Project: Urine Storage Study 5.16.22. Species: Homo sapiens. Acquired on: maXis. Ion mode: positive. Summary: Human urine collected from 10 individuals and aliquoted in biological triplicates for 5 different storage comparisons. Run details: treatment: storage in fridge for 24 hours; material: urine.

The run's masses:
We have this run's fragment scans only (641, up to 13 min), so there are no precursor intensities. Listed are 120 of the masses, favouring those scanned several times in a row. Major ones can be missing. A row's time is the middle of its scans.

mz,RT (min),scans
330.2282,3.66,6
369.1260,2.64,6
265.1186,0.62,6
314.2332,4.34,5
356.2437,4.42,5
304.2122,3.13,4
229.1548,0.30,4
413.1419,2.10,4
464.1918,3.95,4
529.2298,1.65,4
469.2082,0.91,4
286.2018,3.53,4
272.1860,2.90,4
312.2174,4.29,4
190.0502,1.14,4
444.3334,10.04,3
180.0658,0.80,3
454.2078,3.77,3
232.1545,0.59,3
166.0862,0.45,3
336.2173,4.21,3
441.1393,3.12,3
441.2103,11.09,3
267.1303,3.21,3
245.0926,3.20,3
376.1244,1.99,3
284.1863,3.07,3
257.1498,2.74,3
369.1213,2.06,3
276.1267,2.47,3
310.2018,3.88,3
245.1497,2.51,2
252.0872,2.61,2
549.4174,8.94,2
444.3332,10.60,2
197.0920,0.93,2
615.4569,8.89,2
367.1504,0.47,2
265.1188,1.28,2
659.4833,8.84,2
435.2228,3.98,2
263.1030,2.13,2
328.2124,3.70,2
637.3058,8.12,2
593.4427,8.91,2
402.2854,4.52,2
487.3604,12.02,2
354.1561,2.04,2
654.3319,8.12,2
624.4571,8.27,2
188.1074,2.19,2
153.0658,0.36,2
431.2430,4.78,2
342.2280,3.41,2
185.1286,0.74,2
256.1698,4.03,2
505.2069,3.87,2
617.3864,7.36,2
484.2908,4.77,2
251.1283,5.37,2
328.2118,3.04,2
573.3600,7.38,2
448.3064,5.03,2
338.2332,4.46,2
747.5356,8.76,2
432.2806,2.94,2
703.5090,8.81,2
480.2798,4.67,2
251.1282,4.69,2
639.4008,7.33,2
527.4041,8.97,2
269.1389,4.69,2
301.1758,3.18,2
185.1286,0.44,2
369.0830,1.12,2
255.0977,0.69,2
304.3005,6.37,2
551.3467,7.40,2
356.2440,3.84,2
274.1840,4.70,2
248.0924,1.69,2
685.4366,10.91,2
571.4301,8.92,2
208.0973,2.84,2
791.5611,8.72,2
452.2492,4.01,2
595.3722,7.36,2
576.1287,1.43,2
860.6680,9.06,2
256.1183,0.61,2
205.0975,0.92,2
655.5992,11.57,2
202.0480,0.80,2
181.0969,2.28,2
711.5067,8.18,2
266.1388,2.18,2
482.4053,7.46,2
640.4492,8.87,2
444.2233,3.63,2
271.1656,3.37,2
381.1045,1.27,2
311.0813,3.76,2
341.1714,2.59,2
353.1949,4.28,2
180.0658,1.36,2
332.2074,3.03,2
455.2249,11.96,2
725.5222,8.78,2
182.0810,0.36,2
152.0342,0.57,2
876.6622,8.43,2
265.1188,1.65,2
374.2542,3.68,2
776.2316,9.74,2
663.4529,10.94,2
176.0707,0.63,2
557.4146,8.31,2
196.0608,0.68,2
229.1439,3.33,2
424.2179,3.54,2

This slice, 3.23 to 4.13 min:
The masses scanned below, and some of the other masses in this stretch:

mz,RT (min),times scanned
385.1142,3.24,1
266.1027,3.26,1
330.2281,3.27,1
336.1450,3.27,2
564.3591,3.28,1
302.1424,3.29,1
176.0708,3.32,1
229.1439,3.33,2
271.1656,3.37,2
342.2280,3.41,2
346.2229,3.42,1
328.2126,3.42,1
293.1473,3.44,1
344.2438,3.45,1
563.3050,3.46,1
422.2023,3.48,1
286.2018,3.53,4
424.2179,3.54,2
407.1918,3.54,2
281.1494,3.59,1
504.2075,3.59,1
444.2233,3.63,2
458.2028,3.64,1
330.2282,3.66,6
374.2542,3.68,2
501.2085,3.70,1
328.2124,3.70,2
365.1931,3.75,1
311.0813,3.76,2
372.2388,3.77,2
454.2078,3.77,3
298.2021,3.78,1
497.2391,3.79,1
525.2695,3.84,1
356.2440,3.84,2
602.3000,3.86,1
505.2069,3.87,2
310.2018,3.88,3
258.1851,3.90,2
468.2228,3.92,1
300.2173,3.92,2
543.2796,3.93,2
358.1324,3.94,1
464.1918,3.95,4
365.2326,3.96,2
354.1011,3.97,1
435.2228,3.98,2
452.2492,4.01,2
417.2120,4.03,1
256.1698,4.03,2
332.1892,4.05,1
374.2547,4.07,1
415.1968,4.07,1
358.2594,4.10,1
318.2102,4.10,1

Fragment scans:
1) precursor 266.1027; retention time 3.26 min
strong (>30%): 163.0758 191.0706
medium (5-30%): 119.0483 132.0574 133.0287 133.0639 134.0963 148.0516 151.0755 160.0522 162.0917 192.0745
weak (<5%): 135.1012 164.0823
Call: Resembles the [M+H]+ spectrum of 3,4-Dimethoxycinnamamide (COc1ccc(C=CC(N)=O)cc1OC, m/z 208.0968); the precursor differs by +C2H2O2. Likely C13H15NO5, observed as [M+H]+. The formula is firmer than the structure.
Assigned peaks:
m/z 191.0706 C11H11O3+ loss of C2H5NO2
m/z 163.0758 C10H11O2+
m/z 148.0516 C9H8O2+•
m/z 133.0287 C8H5O2+
m/z 132.0574 C9H8O+•
m/z 119.0483 C8H7O+

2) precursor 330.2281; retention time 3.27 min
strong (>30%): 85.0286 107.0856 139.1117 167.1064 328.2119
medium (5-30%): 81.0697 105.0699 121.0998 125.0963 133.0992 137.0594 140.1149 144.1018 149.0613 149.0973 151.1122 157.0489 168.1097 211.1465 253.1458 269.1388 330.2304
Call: CAR 10:1;O, C17H31NO5, [M+H]+; acylcarnitine by its class-specific fragments.
Assigned peaks:
m/z 330.2304 C17H32NO5+ (precursor)
m/z 167.1064 C10H15O2+
m/z 157.0489 C7H9O4+
m/z 151.1122 C10H15O+
m/z 144.1018 C7H14NO2+
m/z 139.1117 C9H15O+
m/z 137.0594 C8H9O2+
m/z 125.0963 C8H13O+
m/z 107.0856 C8H11+
m/z 105.0699 C8H9+
m/z 85.0286 C4H5O2+
m/z 81.0697 C6H9+

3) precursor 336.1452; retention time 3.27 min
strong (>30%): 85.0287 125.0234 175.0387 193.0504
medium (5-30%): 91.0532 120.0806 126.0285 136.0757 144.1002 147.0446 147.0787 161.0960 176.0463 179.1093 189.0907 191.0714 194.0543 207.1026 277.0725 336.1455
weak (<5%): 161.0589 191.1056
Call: Composition C17H22NO6+; not identified further.
Assigned peaks:
m/z 336.1455 C17H22NO6+ (precursor)
m/z 207.1026 C12H15O3+
m/z 193.0504 C10H9O4+
m/z 191.0714 C11H11O3+
m/z 189.0907 C12H13O2+
m/z 175.0387 C10H7O3+
m/z 161.0960 C11H13O+
m/z 147.0446 C9H7O2+
m/z 136.0757 C8H10NO+
m/z 125.0234 C6H5O3+
m/z 120.0806 C8H10N+
m/z 85.0287 C4H5O2+

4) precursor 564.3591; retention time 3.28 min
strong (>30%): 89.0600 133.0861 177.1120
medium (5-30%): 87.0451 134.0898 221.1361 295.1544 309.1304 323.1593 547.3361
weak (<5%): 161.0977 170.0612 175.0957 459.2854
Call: Best ion formula, uncertain: C24H54NO13+. The call may need more than this one scan.
Structure candidates for C24H50O13 [M+NH4]+, most likely first:
dodecaethylene glycol, OCCOCCOCCOCCOCCOCCOCCOCCOCCOCCOCCOCCO: 0.41
not listed: 0.59
Assigned peaks:
m/z 295.1544 C16H23O5+
m/z 177.1120 C8H17O4+
m/z 175.0957 C8H15O4+
m/z 170.0612 C11H8NO+
m/z 133.0861 C6H13O3+
m/z 89.0600 C4H9O2+

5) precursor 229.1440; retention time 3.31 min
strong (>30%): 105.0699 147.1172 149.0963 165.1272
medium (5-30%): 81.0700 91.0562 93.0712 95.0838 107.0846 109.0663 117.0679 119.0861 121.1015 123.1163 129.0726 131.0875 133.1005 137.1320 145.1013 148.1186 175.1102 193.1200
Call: C12H20O4, [M+H]+: FA 12:2;O2 or an isomer (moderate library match).
Assigned peaks:
m/z 165.1272 C11H17O+ loss of CH2O2 + H2O
m/z 147.1172 C11H15+
m/z 137.1320 C10H17+ loss of C2H4O4
m/z 133.1005 C10H13+
m/z 123.1163 C9H15+
m/z 121.1015 C9H13+
m/z 119.0861 C9H11+
m/z 105.0699 C8H9+
m/z 81.0700 C6H9+

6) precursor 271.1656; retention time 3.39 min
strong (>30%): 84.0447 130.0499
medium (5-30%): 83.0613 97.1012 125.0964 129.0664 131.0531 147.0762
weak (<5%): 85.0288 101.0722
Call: Ion C13H23N2O4+, likely [M+H]+ of C13H22N2O4; structure open.
Assigned peaks:
m/z 147.0762 C5H11N2O3+
m/z 130.0499 C5H8NO3+
m/z 129.0664 C5H9N2O2+
m/z 125.0964 C8H13O+
m/z 97.1012 C7H13+
m/z 85.0288 C4H5O2+
m/z 84.0447 C4H6NO+
m/z 83.0613 C4H7N2+

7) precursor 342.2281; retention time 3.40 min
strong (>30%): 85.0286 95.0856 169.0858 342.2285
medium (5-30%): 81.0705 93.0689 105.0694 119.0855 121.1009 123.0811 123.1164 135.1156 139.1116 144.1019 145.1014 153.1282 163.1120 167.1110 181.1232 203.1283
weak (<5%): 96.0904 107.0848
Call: CAR 11:2;O, C18H31NO5, [M+H]+; acylcarnitine by its class-specific fragments. Only the carbons, unsaturation and extra oxygens of the chain are known.
Assigned peaks:
m/z 342.2285 C18H32NO5+ (precursor)
m/z 203.1283 C10H19O4+
m/z 181.1232 C11H17O2+
m/z 169.0858 C9H13O3+
m/z 163.1120 C11H15O+
m/z 153.1282 C10H17O+
m/z 145.1014 C11H13+
m/z 144.1019 C7H14NO2+
m/z 139.1116 C9H15O+
m/z 123.1164 C9H15+
m/z 123.0811 C8H11O+
m/z 121.1009 C9H13+
m/z 119.0855 C9H11+
m/z 107.0848 C8H11+
m/z 105.0694 C8H9+
m/z 95.0856 C7H11+
m/z 85.0286 C4H5O2+
m/z 81.0705 C6H9+

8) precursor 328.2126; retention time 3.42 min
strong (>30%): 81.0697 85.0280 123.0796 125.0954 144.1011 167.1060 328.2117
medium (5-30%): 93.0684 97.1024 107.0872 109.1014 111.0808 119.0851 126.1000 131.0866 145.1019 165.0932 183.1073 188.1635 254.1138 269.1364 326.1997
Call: Lipid: CAR 10:2;O (C17H29NO5, [M+H]+).
Assigned peaks:
m/z 328.2117 C17H30NO5+ (precursor)
m/z 167.1060 C10H15O2+
m/z 144.1011 C7H14NO2+
m/z 131.0866 C10H11+
m/z 125.0954 C8H13O+
m/z 123.0796 C8H11O+
m/z 119.0851 C9H11+
m/z 111.0808 C7H11O+
m/z 109.1014 C8H13+
m/z 85.0280 C4H5O2+
m/z 81.0697 C6H9+

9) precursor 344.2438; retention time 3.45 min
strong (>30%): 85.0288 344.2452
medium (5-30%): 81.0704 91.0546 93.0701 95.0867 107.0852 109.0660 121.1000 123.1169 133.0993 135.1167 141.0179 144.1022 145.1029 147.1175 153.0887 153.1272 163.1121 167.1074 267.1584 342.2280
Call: acylcarnitine; CAR 11:1;O; C18H33NO5; [M+H]+. The places of the oxygens and of any double bond are not determined.
Assigned peaks:
m/z 344.2452 C18H34NO5+ (precursor)
m/z 267.1584 C15H23O4+
m/z 167.1074 C10H15O2+
m/z 163.1121 C11H15O+
m/z 153.1272 C10H17O+
m/z 147.1175 C11H15+
m/z 144.1022 C7H14NO2+
m/z 141.0179 C6H5O4+
m/z 135.1167 C10H15+
m/z 123.1169 C9H15+
m/z 107.0852 C8H11+
m/z 93.0701 C7H9+
m/z 91.0546 C7H7+
m/z 85.0288 C4H5O2+
m/z 81.0704 C6H9+

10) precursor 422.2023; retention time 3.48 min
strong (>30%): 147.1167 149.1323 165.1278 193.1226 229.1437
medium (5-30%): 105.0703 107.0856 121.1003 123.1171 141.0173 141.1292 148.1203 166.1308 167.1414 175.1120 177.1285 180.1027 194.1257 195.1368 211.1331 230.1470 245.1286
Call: Ion C18H32NO10+, likely [M+NH4]+ of C18H28O10; structure open.
Assigned peaks:
m/z 229.1437 C12H21O4+
m/z 211.1331 C12H19O3+
m/z 193.1226 C12H17O2+
m/z 180.1027 C10H14NO2+
m/z 177.1285 C12H17O+
m/z 175.1120 C12H15O+
m/z 165.1278 C11H17O+
m/z 149.1323 C11H17+
m/z 147.1167 C11H15+
m/z 123.1171 C9H15+
m/z 121.1003 C9H13+
m/z 107.0856 C8H11+
m/z 105.0703 C8H9+

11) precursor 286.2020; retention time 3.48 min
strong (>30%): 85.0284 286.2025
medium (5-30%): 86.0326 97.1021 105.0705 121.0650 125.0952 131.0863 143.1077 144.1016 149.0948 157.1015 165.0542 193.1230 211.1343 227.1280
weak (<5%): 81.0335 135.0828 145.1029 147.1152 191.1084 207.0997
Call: acylcarnitine; CAR 8:1; C15H27NO4; [M+H]+. Double-bond position and branching are not determined.
Assigned peaks:
m/z 286.2025 C15H28NO4+ (precursor)
m/z 227.1280 C12H19O4+ loss of C3H9N
m/z 193.1230 C12H17O2+
m/z 157.1015 C12H13+
m/z 144.1016 C7H14NO2+
m/z 143.1077 C8H15O2+
m/z 131.0863 C10H11+
m/z 121.0650 C8H9O+
m/z 105.0705 C8H9+
m/z 97.1021 C7H13+
m/z 85.0284 C4H5O2+
m/z 81.0335 C5H5O+

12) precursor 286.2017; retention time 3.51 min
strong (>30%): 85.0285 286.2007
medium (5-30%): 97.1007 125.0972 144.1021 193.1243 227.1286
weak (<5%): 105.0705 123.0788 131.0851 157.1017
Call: Lipid: CAR 8:1 (C15H27NO4, [M+H]+).
Assigned peaks:
m/z 286.2007 C15H28NO4+ (precursor)
m/z 227.1286 C12H19O4+ loss of C3H9N
m/z 157.1017 C12H13+
m/z 144.1021 C7H14NO2+
m/z 131.0851 C10H11+
m/z 105.0705 C8H9+
m/z 97.1007 C7H13+
m/z 85.0285 C4H5O2+

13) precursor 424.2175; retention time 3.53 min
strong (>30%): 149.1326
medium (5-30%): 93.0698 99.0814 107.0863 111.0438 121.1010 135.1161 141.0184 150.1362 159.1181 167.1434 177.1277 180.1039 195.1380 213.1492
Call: Ion C18H34NO10+, likely [M+NH4]+ of C18H30O10; structure open.
Assigned peaks:
m/z 213.1492 C12H21O3+
m/z 195.1380 C12H19O2+
m/z 177.1277 C12H17O+
m/z 167.1434 C11H19O+
m/z 149.1326 C11H17+
m/z 141.0184 C6H5O4+
m/z 135.1161 C10H15+
m/z 121.1010 C9H13+
m/z 111.0438 C6H7O2+
m/z 107.0863 C8H11+
m/z 99.0814 C6H11O+
m/z 93.0698 C7H9+

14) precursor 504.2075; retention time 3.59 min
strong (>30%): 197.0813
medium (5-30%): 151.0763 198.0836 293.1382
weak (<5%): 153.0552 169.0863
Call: Ion C22H34NO12+, likely [M+NH4]+ of C22H30O12; structure open.
Assigned peaks:
m/z 293.1382 C16H21O5+
m/z 197.0813 C10H13O4+
m/z 169.0863 C9H13O3+
m/z 153.0552 C8H9O3+
m/z 151.0763 C9H11O2+

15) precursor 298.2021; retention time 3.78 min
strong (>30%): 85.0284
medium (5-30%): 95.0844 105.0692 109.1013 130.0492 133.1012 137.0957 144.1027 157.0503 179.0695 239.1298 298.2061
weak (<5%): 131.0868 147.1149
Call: Composition C16H28NO4+; not identified further.
Assigned peaks:
m/z 157.0503 C7H9O4+
m/z 144.1027 C7H14NO2+
m/z 137.0957 C9H13O+
m/z 133.1012 C10H13+
m/z 130.0492 C5H8NO3+
m/z 109.1013 C8H13+
m/z 105.0692 C8H9+
m/z 85.0284 C4H5O2+

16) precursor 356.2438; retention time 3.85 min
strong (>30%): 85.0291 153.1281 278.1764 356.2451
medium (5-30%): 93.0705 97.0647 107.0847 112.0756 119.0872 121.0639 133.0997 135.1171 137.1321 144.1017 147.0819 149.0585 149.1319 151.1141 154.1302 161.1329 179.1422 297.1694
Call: [M+H]+ of CAR 12:2;O, C19H33NO5 (rule-based lipid annotation).
Assigned peaks:
m/z 356.2451 C19H34NO5+ (precursor)
m/z 297.1694 C16H25O5+ loss of C3H9N
m/z 278.1764 C16H24NO3+
m/z 161.1329 C12H17+
m/z 153.1281 C10H17O+
m/z 149.1319 C11H17+
m/z 144.1017 C7H14NO2+
m/z 137.1321 C10H17+
m/z 135.1171 C10H15+
m/z 121.0639 C8H9O+
m/z 112.0756 C6H10NO+
m/z 107.0847 C8H11+
m/z 97.0647 C6H9O+
m/z 93.0705 C7H9+
m/z 85.0291 C4H5O2+

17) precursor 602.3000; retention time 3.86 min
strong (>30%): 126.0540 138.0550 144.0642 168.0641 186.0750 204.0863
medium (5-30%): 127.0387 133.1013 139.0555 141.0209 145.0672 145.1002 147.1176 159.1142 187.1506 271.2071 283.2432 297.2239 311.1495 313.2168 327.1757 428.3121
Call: Best ion formula, uncertain: C29H48NO10S+.
Assigned peaks:
m/z 327.1757 C24H23O+
m/z 313.2168 C21H29O2+
m/z 311.1495 C16H23O6+
m/z 297.2239 C18H33OS+
m/z 283.2432 C21H31+
m/z 204.0863 C8H14NO5+
m/z 147.1176 C11H15+
m/z 138.0550 C7H8NO2+
m/z 133.1013 C10H13+
m/z 127.0387 C6H7O3+

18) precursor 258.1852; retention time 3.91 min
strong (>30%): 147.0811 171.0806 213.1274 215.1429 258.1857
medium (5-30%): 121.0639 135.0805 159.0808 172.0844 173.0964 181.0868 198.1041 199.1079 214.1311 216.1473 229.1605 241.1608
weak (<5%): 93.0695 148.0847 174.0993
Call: Composition C17H24NO+; not identified further.
Assigned peaks:
m/z 258.1857 C17H24NO+ (precursor)
m/z 215.1429 C15H19O+ loss of C2H5N
m/z 213.1274 C15H17O+ loss of C2H7N
m/z 198.1041 C14H14O+•
m/z 173.0964 C12H13O+ loss of C5H11N
m/z 171.0806 C12H11O+ loss of C5H13N
m/z 159.0808 C11H11O+ loss of C6H13N
m/z 147.0811 C10H11O+
m/z 135.0805 C9H11O+
m/z 93.0695 C7H9+

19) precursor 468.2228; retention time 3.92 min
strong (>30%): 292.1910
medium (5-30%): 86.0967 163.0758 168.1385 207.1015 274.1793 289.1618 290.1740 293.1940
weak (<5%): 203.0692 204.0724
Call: Ion C23H34NO9+, likely [M+H]+ of C23H33NO9; structure open.
Structure candidates for C23H33NO9 [M+H]+, most likely first:
COc1cc(CCCCC(=O)N2CCCCC2)ccc1OC1OC(C(=O)O)C(O)C(O)C1O (in silico): 0.20
not listed: 0.80
Assigned peaks:
m/z 292.1910 C17H26NO3+
m/z 274.1793 C17H24NO2+
m/z 207.1015 C12H15O3+
m/z 168.1385 C10H18NO+
m/z 163.0758 C10H11O2+
m/z 86.0967 C5H12N+

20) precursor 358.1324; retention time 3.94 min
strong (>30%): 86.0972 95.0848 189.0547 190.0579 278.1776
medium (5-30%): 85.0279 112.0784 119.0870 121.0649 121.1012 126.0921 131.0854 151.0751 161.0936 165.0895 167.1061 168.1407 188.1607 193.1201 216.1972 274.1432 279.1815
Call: Composition C16H24NO6S+; not identified further. A better scan would help confirm this.

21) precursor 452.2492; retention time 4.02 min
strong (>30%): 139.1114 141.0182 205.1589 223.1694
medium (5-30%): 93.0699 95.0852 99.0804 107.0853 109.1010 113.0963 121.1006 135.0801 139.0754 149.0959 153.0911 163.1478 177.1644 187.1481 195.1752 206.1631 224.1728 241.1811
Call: Ion C20H38NO10+, likely [M+NH4]+ of C20H34O10; structure open.
Assigned peaks:
m/z 241.1811 C14H25O3+
m/z 223.1694 C14H23O2+
m/z 205.1589 C14H21O+
m/z 195.1752 C13H23O+
m/z 187.1481 C14H19+
m/z 177.1644 C13H21+
m/z 163.1478 C12H19+
m/z 153.0911 C9H13O2+
m/z 149.0959 C10H13O+
m/z 141.0182 C6H5O4+
m/z 139.1114 C9H15O+
m/z 139.0754 C8H11O2+
m/z 135.0801 C9H11O+
m/z 121.1006 C9H13+
m/z 113.0963 C7H13O+
m/z 109.1010 C8H13+
m/z 107.0853 C8H11+
m/z 99.0804 C6H11O+
m/z 95.0852 C7H11+
m/z 93.0699 C7H9+

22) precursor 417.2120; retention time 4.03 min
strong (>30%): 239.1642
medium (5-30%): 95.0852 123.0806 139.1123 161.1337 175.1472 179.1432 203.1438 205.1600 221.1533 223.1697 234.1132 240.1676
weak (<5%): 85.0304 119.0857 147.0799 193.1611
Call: Ion C20H33O9+, likely [M+H]+ of C20H32O9; structure open.
Assigned peaks:
m/z 239.1642 C14H23O3+
m/z 223.1697 C14H23O2+
m/z 221.1533 C14H21O2+
m/z 203.1438 C14H19O+
m/z 179.1432 C12H19O+
m/z 147.0799 C10H11O+
m/z 139.1123 C9H15O+
m/z 123.0806 C8H11O+
m/z 119.0857 C9H11+
m/z 95.0852 C7H11+

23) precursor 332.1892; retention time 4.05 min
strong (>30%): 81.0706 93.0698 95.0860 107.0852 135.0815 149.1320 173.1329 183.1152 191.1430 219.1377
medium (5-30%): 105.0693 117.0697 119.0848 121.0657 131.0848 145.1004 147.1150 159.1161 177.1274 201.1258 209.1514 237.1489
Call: Composition C16H30NO4S+; not identified further.
Assigned peaks:
m/z 237.1489 C14H21O3+
m/z 219.1377 C14H19O2+
m/z 191.1430 C13H19O+
m/z 177.1274 C12H17O+
m/z 173.1329 C13H17+
m/z 159.1161 C12H15+
m/z 149.1320 C11H17+
m/z 145.1004 C11H13+
m/z 135.0815 C9H11O+
m/z 131.0848 C10H11+
m/z 121.0657 C8H9O+
m/z 119.0848 C9H11+
m/z 117.0697 C9H9+
m/z 107.0852 C8H11+
m/z 105.0693 C8H9+
m/z 95.0860 C7H11+
m/z 93.0698 C7H9+
m/z 81.0706 C6H9+

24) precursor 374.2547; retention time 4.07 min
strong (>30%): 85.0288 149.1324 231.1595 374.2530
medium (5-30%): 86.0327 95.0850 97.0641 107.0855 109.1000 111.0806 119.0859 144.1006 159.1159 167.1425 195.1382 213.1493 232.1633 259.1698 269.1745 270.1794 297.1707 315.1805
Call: acylcarnitine; CAR 12:1;O2; C19H35NO6; [M+H]+. Only the carbons, unsaturation and extra oxygens of the chain are known.
Assigned peaks:
m/z 374.2530 C19H36NO6+ (precursor)
m/z 315.1805 C16H27O6+ loss of C3H9N
m/z 297.1707 C16H25O5+
m/z 269.1745 C15H25O4+
m/z 259.1698 C17H23O2+
m/z 231.1595 C12H23O4+
m/z 213.1493 C12H21O3+
m/z 195.1382 C12H19O2+
m/z 167.1425 C11H19O+
m/z 149.1324 C11H17+
m/z 119.0859 C9H11+
m/z 111.0806 C7H11O+
m/z 107.0855 C8H11+
m/z 97.0641 C6H9O+
m/z 95.0850 C7H11+
m/z 85.0288 C4H5O2+

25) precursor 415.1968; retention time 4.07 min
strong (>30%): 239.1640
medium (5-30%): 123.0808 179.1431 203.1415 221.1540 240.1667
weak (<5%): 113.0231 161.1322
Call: Ion C20H31O9+, likely [M+H]+ of C20H30O9; structure open.
Assigned peaks:
m/z 239.1640 C14H23O3+
m/z 221.1540 C14H21O2+
m/z 179.1431 C12H19O+
m/z 161.1322 C12H17+
m/z 123.0808 C8H11O+
m/z 113.0231 C5H5O3+

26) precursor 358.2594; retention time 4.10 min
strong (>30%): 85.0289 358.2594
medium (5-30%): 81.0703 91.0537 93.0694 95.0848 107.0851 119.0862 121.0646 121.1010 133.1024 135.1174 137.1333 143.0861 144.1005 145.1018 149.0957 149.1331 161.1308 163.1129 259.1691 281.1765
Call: Composition C19H36NO5+; not identified further.
Assigned peaks:
m/z 358.2594 C19H36NO5+ (precursor)
m/z 259.1691 C17H23O2+
m/z 163.1129 C11H15O+
m/z 149.1331 C11H17+
m/z 149.0957 C10H13O+
m/z 145.1018 C11H13+
m/z 143.0861 C11H11+
m/z 137.1333 C10H17+
m/z 135.1174 C10H15+
m/z 121.1010 C9H13+
m/z 121.0646 C8H9O+
m/z 119.0862 C9H11+
m/z 107.0851 C8H11+
m/z 95.0848 C7H11+
m/z 93.0694 C7H9+
m/z 91.0537 C7H7+
m/z 85.0289 C4H5O2+
m/z 81.0703 C6H9+

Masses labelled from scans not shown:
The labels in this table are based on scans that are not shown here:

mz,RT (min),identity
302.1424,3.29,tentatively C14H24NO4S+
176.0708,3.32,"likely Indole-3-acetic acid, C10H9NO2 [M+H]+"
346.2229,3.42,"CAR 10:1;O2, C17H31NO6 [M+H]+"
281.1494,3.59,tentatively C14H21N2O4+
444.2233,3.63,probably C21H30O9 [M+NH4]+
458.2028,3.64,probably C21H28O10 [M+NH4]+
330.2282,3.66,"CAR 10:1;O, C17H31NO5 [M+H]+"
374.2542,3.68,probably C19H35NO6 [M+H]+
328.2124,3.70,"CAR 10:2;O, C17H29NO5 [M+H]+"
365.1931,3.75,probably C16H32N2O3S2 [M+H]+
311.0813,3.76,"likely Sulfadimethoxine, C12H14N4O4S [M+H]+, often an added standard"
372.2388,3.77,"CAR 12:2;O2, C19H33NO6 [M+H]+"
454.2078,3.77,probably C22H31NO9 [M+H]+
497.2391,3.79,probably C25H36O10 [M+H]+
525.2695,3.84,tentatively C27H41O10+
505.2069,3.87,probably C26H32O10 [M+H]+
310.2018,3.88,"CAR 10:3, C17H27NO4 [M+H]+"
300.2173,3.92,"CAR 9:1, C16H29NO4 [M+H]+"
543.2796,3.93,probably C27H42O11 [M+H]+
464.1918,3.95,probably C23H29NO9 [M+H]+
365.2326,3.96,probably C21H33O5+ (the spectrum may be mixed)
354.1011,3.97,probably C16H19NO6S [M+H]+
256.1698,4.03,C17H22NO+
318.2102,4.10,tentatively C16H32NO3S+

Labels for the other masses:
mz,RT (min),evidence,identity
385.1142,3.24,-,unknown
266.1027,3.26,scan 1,probably C13H15NO5 [M+H]+
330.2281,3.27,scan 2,"CAR 10:1;O, C17H31NO5 [M+H]+"
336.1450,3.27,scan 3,C17H22NO6+
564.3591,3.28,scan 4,tentatively C24H54NO13+
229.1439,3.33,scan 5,"tentatively FA 12:2;O2 or an isomer, C12H20O4 [M+H]+"
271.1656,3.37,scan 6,probably C13H22N2O4 [M+H]+
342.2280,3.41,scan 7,"CAR 11:2;O, C18H31NO5 [M+H]+"
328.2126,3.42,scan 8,"CAR 10:2;O, C17H29NO5 [M+H]+"
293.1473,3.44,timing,probably [M+Na]+ of the molecule that gives 271.1656 (C13H22N2O4)
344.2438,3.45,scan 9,"CAR 11:1;O, C18H33NO5 [M+H]+"
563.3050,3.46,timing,probably [2M+Na]+ of the molecule that gives 271.1656 (C13H22N2O4)
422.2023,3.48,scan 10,probably C18H28O10 [M+NH4]+
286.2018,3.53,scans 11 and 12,"CAR 8:1, C15H27NO4 [M+H]+"
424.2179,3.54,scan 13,probably C18H30O10 [M+NH4]+
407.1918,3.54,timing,probably [M+H]+ of the molecule that gives 424.2179 (C18H30O10)
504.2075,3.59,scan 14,probably C22H30O12 [M+NH4]+
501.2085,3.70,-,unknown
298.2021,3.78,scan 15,C16H28NO4+
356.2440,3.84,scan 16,"CAR 12:2;O, C19H33NO5 [M+H]+"
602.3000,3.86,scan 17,tentatively C29H48NO10S+
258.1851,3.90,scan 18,C17H24NO+
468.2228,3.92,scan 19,probably C23H33NO9 [M+H]+
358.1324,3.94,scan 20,probably C16H24NO6S+
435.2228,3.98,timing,probably [M+H]+ of the molecule that gives 452.2492 (C20H34O10)
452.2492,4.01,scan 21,probably C20H34O10 [M+NH4]+
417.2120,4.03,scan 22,probably C20H32O9 [M+H]+
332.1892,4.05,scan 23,C16H30NO4S+
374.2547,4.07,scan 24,"CAR 12:1;O2, C19H35NO6 [M+H]+"
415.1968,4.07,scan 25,probably C20H30O9 [M+H]+
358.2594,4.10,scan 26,C19H36NO5+

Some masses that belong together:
- At 3.37 min, 3 masses probably come from one molecule, C13H22N2O4: 271.1656 [M+H]+, 293.1473 [M+Na]+ and 563.3050 [2M+Na]+.
- At 3.54 min, 2 masses probably come from one molecule, C18H30O10: 424.2179 [M+NH4]+ and 407.1918 [M+H]+.
- At 4.01 min, 2 masses probably come from one molecule, C20H34O10: 452.2492 [M+NH4]+ and 435.2228 [M+H]+.